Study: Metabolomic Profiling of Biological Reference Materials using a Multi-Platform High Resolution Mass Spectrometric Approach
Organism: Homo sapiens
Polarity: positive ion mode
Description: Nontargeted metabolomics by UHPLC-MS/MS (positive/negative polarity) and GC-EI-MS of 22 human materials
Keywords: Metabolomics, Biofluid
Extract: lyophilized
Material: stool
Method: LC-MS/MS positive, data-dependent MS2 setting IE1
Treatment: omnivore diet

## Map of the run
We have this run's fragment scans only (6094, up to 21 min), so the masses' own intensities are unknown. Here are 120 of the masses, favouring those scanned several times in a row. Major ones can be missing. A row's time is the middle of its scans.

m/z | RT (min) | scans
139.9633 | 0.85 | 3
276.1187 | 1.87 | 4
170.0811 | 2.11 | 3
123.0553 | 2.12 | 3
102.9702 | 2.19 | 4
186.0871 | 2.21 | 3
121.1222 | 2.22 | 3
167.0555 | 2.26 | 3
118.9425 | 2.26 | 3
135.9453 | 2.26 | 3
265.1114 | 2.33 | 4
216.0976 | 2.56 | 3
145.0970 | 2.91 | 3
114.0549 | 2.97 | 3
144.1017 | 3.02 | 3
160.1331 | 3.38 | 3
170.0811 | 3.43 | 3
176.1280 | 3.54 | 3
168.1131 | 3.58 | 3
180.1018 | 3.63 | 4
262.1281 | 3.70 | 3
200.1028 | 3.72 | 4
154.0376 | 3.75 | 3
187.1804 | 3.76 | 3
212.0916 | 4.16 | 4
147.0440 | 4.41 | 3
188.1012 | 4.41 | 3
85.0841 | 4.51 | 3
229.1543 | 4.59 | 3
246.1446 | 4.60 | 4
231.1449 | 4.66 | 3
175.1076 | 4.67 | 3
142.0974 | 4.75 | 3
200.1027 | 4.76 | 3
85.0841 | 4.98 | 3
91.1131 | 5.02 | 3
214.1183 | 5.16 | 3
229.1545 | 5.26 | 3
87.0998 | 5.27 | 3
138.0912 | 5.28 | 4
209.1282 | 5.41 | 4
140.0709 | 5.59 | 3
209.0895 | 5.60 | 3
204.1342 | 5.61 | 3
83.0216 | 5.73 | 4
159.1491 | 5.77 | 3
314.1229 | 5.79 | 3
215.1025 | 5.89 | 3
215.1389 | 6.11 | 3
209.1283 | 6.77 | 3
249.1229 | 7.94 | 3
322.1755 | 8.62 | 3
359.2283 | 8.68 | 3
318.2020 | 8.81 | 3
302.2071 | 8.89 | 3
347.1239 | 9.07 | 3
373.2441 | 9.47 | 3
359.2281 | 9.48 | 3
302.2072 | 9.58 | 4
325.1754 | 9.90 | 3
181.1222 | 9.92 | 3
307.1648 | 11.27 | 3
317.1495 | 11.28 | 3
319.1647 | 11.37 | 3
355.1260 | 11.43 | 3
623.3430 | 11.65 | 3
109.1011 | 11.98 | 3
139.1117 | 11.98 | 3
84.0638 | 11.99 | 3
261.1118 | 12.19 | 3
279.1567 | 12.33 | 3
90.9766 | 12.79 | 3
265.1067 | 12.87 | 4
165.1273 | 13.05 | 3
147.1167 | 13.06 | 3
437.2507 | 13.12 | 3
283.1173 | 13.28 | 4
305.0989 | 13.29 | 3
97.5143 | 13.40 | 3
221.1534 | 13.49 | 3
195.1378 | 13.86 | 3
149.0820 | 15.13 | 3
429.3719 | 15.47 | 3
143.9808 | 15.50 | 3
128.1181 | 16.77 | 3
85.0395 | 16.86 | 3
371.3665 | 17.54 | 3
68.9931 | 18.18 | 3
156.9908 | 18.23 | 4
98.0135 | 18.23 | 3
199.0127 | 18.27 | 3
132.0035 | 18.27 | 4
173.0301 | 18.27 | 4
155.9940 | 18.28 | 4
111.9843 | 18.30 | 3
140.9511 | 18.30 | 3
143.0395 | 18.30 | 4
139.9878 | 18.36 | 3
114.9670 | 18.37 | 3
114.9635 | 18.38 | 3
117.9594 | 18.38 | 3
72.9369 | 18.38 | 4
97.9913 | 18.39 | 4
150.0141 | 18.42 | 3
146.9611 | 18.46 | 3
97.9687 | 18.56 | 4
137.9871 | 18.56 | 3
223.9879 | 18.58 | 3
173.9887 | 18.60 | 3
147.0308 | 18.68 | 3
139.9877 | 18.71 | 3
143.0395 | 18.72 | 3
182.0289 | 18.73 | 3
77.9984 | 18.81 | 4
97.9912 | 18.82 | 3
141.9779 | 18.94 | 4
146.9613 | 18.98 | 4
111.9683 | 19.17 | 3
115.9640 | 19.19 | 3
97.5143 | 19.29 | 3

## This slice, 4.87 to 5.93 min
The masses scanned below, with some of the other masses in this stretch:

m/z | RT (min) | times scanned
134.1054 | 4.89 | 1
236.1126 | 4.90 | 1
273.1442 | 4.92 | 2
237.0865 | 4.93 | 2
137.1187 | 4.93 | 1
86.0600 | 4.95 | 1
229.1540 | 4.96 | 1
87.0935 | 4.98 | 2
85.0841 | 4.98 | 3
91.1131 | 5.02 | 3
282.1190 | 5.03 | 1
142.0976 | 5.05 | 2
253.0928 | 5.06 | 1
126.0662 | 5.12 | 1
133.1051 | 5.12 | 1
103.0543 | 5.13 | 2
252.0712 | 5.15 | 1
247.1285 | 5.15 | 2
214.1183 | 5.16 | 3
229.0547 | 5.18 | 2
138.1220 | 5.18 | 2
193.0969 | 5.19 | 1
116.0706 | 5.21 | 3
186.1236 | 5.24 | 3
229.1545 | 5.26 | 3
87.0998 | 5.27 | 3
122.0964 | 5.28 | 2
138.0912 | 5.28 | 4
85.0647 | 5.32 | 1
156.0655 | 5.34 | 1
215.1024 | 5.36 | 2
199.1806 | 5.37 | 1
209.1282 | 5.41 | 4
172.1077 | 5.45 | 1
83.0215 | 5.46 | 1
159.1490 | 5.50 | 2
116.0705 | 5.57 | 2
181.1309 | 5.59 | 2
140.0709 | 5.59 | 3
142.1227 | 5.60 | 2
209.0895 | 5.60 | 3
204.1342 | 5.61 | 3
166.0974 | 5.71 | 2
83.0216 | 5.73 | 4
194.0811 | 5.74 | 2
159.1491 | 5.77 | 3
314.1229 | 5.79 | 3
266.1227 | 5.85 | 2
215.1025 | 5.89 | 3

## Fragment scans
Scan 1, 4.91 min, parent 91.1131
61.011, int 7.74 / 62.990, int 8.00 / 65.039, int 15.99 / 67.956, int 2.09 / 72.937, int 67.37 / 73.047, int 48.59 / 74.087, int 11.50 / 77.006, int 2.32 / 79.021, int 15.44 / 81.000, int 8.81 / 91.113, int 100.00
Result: Precursor loses NH3 to 74.087.

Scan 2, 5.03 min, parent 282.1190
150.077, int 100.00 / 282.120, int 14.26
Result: Composition C11H16N5O4+; not identified further.
Annotated peaks: m/z 150.077 C6H8N5+; m/z 282.120 precursor

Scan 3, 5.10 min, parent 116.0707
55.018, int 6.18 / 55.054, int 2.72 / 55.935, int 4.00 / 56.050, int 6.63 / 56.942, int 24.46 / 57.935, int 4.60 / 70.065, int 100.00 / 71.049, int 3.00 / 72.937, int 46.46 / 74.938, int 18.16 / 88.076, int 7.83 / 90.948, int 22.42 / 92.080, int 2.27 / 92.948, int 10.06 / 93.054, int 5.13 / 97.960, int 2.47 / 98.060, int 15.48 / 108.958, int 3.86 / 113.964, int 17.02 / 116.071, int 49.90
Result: Composition C5H10NO2+; not identified further.

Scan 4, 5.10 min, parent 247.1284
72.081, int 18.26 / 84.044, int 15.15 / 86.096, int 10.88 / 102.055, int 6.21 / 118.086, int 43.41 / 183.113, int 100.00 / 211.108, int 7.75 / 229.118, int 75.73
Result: Tentatively H-glu-val-oh, CC(C)C(NC(=O)C(N)CCC(=O)O)C(=O)O or a related isomer (C10H18N2O5, [M+H]+).
Annotated peaks: m/z 72.081 C4H10N+; m/z 84.044 C4H6NO+; m/z 86.096 C5H12N+; m/z 102.055 C4H8NO2+; m/z 118.086 C5H12NO2+; m/z 183.113 C9H15N2O2+ (loss of CH2O2 + H2O); m/z 211.108 C10H15N2O3+ (loss of 2 H2O); m/z 229.118 C10H17N2O4+ (loss of H2O)

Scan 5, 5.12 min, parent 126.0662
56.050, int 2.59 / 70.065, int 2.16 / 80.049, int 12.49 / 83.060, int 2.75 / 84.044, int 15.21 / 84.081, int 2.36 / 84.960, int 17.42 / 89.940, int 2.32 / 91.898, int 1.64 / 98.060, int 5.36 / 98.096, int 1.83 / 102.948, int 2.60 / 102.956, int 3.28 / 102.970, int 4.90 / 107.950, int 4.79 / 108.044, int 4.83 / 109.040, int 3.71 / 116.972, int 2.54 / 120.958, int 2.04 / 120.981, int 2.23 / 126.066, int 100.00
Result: Likely formula C5H7N3O ([M+H]+, ion C5H8N3O+).

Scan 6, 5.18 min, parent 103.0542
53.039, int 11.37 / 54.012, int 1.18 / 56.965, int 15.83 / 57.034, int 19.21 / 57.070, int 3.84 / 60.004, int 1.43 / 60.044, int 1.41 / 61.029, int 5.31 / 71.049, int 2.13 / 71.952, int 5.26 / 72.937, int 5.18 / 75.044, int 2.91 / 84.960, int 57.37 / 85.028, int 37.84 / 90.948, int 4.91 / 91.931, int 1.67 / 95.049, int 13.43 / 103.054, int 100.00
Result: Composition C8H7+; not identified further. This ion alone may not settle the call.

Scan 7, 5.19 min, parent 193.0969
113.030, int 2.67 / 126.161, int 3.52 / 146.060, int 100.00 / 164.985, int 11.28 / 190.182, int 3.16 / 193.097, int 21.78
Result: Likely formula C10H12N2O2 ([M+H]+, ion C10H13N2O2+).
Annotated peaks: m/z 146.060 C9H8NO+ (loss of CH5NO); m/z 193.097 precursor

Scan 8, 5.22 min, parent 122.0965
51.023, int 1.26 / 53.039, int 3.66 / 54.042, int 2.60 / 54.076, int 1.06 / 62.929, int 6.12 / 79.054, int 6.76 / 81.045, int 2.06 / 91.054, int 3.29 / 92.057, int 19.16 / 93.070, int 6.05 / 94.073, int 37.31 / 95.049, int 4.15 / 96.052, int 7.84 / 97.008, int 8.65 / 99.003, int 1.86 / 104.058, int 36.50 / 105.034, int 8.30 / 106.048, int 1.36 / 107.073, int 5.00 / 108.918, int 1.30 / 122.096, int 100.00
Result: Best ion formula, uncertain: C8H12N+.

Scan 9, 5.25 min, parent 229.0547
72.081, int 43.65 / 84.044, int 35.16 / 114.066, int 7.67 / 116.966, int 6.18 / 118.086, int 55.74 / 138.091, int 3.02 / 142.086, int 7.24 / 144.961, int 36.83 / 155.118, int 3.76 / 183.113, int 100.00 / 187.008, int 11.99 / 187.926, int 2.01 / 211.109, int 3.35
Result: Precursor loses C3H6 to 187.008.

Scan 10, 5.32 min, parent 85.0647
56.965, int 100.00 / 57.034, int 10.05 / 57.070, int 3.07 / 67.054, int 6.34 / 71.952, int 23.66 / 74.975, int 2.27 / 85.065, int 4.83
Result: Likely formula C5H8O ([M+H]+, ion C5H9O+).

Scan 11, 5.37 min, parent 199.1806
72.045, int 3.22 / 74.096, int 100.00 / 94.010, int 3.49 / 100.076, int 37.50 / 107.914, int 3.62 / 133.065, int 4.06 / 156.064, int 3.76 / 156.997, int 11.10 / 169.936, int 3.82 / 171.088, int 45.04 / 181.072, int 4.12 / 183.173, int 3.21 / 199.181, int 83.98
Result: Likely formula C11H22N2O ([M+H]+, ion C11H23N2O+). A better scan would help confirm this.
Annotated peaks: m/z 74.096 C4H12N+; m/z 100.076 C5H10NO+ (loss of C6H13N); m/z 199.181 precursor
Candidates for C11H22N2O [M+H]+, with the chance of each: 3-cyclohexyl-1,1-diethylurea, CCN(CC)C(=O)NC1CCCCC1 0.18; other 0.82

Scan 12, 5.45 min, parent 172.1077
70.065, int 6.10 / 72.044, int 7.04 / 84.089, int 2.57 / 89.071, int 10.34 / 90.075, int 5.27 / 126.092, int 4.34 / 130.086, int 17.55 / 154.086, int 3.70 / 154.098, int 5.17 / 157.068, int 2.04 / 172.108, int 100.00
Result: Likely formula C7H13N3O2 ([M+H]+, ion C7H14N3O2+).
Annotated peaks: m/z 70.065 C4H8N+; m/z 72.044 C3H6NO+; m/z 89.071 C3H9N2O+ (loss of C4H5NO); m/z 130.086 C6H12NO2+ (loss of CH2N2); m/z 154.098 C7H12N3O+ (loss of H2O); m/z 172.108 precursor
Candidates for C7H13N3O2 [M+H]+, with the chance of each: 2-(1-carbamimidoylpyrrolidin-2-yl)acetic acid, N=C(N)N1CCCC1CC(=O)O 0.25; other 0.75

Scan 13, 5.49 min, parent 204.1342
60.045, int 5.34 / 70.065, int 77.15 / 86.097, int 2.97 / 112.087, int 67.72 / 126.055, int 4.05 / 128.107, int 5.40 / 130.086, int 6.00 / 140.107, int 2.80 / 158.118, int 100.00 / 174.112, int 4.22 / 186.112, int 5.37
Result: Composition C8H18N3O3+; not identified further.
Annotated peaks: m/z 60.045 C2H6NO+; m/z 70.065 C4H8N+; m/z 112.087 C5H10N3+ (loss of C3H8O3); m/z 126.055 C6H8NO2+; m/z 128.107 C7H14NO+ (loss of CH4N2O2); m/z 130.086 C6H12NO2+ (loss of C2H6N2O)

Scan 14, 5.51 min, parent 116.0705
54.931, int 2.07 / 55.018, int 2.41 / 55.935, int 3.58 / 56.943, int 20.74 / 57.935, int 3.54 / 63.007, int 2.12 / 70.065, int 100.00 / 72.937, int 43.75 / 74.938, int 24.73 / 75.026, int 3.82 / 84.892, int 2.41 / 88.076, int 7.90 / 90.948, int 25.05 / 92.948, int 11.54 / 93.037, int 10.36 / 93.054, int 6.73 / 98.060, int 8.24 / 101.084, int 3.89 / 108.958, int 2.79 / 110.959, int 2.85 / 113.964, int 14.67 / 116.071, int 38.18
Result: Likely Proline, O=C(O)C1CCCN1 (C5H9NO2, [M+H]+). Some main peaks are unassigned, so the spectrum may be mixed.

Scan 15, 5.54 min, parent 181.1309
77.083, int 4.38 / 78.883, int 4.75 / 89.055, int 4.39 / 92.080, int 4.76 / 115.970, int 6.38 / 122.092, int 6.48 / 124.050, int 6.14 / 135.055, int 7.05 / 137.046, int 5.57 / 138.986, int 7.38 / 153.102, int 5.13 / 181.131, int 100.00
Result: Composition C8H18N2NaO+; not identified further. This ion alone may not settle the call.

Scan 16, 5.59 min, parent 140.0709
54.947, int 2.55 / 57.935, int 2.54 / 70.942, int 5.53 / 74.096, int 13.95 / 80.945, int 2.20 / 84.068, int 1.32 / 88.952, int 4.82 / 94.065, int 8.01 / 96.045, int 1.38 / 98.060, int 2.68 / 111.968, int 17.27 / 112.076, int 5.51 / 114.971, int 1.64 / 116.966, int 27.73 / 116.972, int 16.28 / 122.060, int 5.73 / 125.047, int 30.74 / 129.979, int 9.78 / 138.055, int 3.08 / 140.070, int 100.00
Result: Composition C7H10NO2+; not identified further.

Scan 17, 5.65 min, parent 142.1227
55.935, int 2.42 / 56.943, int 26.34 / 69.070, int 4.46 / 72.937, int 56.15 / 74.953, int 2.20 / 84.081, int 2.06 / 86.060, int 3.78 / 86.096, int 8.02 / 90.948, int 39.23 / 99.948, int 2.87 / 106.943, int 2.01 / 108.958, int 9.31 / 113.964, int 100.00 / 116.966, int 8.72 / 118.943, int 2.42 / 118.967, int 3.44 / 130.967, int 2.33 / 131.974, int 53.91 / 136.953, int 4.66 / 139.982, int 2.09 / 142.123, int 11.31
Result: Likely inorganic or metal-containing ion.

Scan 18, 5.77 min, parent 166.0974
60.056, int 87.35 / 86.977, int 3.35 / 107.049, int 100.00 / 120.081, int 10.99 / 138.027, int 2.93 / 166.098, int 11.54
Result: Likely formula C8H11N3O ([M+H]+, ion C8H12N3O+).
Annotated peaks: m/z 107.049 C7H7O+ (loss of CH5N3); m/z 166.098 precursor
Candidates for C8H11N3O [M+H]+, with the chance of each: 2-[(4-hydroxyphenyl)methyl]guanidine, NC(N)=NCc1ccc(O)cc1 0.23; CN=NNCc1ccccc1O (in silico) 0.13; CN=NNCc1ccc(O)cc1 (in silico) 0.03; other 0.61

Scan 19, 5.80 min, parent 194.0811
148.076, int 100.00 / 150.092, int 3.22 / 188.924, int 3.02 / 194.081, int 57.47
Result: Composition C10H12NO3+; not identified further.
Annotated peaks: m/z 148.076 C9H10NO+ (loss of CH2O2); m/z 194.081 precursor

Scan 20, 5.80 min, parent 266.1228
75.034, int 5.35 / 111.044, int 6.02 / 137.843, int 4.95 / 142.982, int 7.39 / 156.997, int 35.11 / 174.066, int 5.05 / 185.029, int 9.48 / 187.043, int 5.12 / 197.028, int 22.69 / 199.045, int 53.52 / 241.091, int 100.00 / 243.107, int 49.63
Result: Fragments with one fitting formula: 174.066 C9H8N3O+, 111.044 C6H7O2+.

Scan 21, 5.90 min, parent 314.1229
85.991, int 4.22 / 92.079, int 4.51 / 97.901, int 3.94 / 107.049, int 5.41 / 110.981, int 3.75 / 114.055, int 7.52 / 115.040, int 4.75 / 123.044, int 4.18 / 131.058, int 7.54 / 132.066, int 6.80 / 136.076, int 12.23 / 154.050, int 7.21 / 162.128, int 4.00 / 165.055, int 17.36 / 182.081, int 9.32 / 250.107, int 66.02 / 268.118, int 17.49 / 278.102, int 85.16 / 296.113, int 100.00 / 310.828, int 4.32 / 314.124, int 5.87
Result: Likely formula C14H19NO7 ([M+H]+, ion C14H20NO7+).
Annotated peaks: m/z 107.049 C7H7O+; m/z 114.055 C5H8NO2+; m/z 115.040 C5H7O3+; m/z 123.044 C7H7O2+; m/z 132.066 C5H10NO3+; m/z 136.076 C8H10NO+; m/z 154.050 C7H8NO3+; m/z 162.128 C11H16N+; m/z 165.055 C9H9O3+; m/z 182.081 C9H12NO3+; m/z 250.107 C13H16NO4+ (loss of CH2O2 + H2O); m/z 268.118 C13H18NO5+ (loss of CH2O2); m/z 278.102 C14H16NO5+ (loss of 2 H2O); m/z 296.113 C14H18NO6+ (loss of H2O); m/z 314.124 precursor
Candidates for C14H19NO7 [M+H]+, with the chance of each: O=C(O)C(Cc1ccc(O)cc1)NCC1(O)OCC(O)C1O (in silico) 0.10; O=C(O)C(Cc1ccc(O)cc1)NCC(=O)C(O)C(O)CO (in silico) 0.07; other 0.83

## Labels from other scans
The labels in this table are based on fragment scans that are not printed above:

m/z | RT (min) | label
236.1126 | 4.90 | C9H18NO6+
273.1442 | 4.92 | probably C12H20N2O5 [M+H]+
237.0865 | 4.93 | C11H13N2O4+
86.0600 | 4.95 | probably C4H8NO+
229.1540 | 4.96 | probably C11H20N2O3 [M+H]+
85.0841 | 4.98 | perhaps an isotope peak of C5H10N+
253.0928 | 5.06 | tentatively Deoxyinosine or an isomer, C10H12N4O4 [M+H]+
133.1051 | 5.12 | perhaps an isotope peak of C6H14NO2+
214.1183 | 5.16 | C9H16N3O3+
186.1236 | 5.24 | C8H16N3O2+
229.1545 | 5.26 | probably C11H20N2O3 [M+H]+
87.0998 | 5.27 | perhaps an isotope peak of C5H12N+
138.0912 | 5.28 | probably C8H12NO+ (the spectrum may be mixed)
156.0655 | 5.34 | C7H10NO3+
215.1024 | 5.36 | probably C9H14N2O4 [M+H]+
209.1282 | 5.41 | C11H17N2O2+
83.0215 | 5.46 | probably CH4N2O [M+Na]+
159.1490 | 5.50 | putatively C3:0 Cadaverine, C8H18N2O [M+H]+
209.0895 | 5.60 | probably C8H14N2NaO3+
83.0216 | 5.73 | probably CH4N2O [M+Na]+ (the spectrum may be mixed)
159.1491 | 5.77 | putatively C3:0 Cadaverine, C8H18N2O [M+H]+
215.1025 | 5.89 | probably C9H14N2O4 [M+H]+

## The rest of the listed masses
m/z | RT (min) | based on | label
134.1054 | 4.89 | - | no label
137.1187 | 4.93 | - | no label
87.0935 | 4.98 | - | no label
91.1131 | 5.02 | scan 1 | no label
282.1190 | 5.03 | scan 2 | C11H16N5O4+
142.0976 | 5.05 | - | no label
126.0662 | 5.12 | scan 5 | probably C5H7N3O [M+H]+
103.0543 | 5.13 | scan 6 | probably C8H7+
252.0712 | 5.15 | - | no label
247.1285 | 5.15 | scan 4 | tentatively H-glu-val-oh or an isomer, C10H18N2O5 [M+H]+
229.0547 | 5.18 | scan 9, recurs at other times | no label (perhaps background, or a peak's tail)
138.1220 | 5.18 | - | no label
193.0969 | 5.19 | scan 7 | probably C10H12N2O2 [M+H]+
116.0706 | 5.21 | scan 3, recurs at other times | probably C5H10NO2+ (perhaps background, or a peak's tail)
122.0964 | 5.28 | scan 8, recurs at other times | tentatively C8H12N+ (perhaps background, or a peak's tail)
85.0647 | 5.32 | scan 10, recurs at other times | probably C5H8O [M+H]+ (perhaps background, or a peak's tail)
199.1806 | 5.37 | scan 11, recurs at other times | probably C11H22N2O [M+H]+ (perhaps background, or a peak's tail)
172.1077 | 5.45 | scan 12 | probably C7H13N3O2 [M+H]+
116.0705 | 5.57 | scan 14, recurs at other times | likely Proline, C5H9NO2 [M+H]+ (the spectrum may be mixed) (perhaps background, or a peak's tail)
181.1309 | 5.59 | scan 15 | probably C8H18N2NaO+
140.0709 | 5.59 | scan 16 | probably C7H10NO2+
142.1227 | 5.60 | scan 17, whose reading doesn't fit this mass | no label
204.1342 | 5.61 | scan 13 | C8H18N3O3+
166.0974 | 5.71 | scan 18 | probably C8H11N3O [M+H]+
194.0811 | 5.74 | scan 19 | C10H12NO3+
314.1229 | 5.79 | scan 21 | probably C14H19NO7 [M+H]+
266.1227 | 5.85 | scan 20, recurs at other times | no label (perhaps background, or a peak's tail)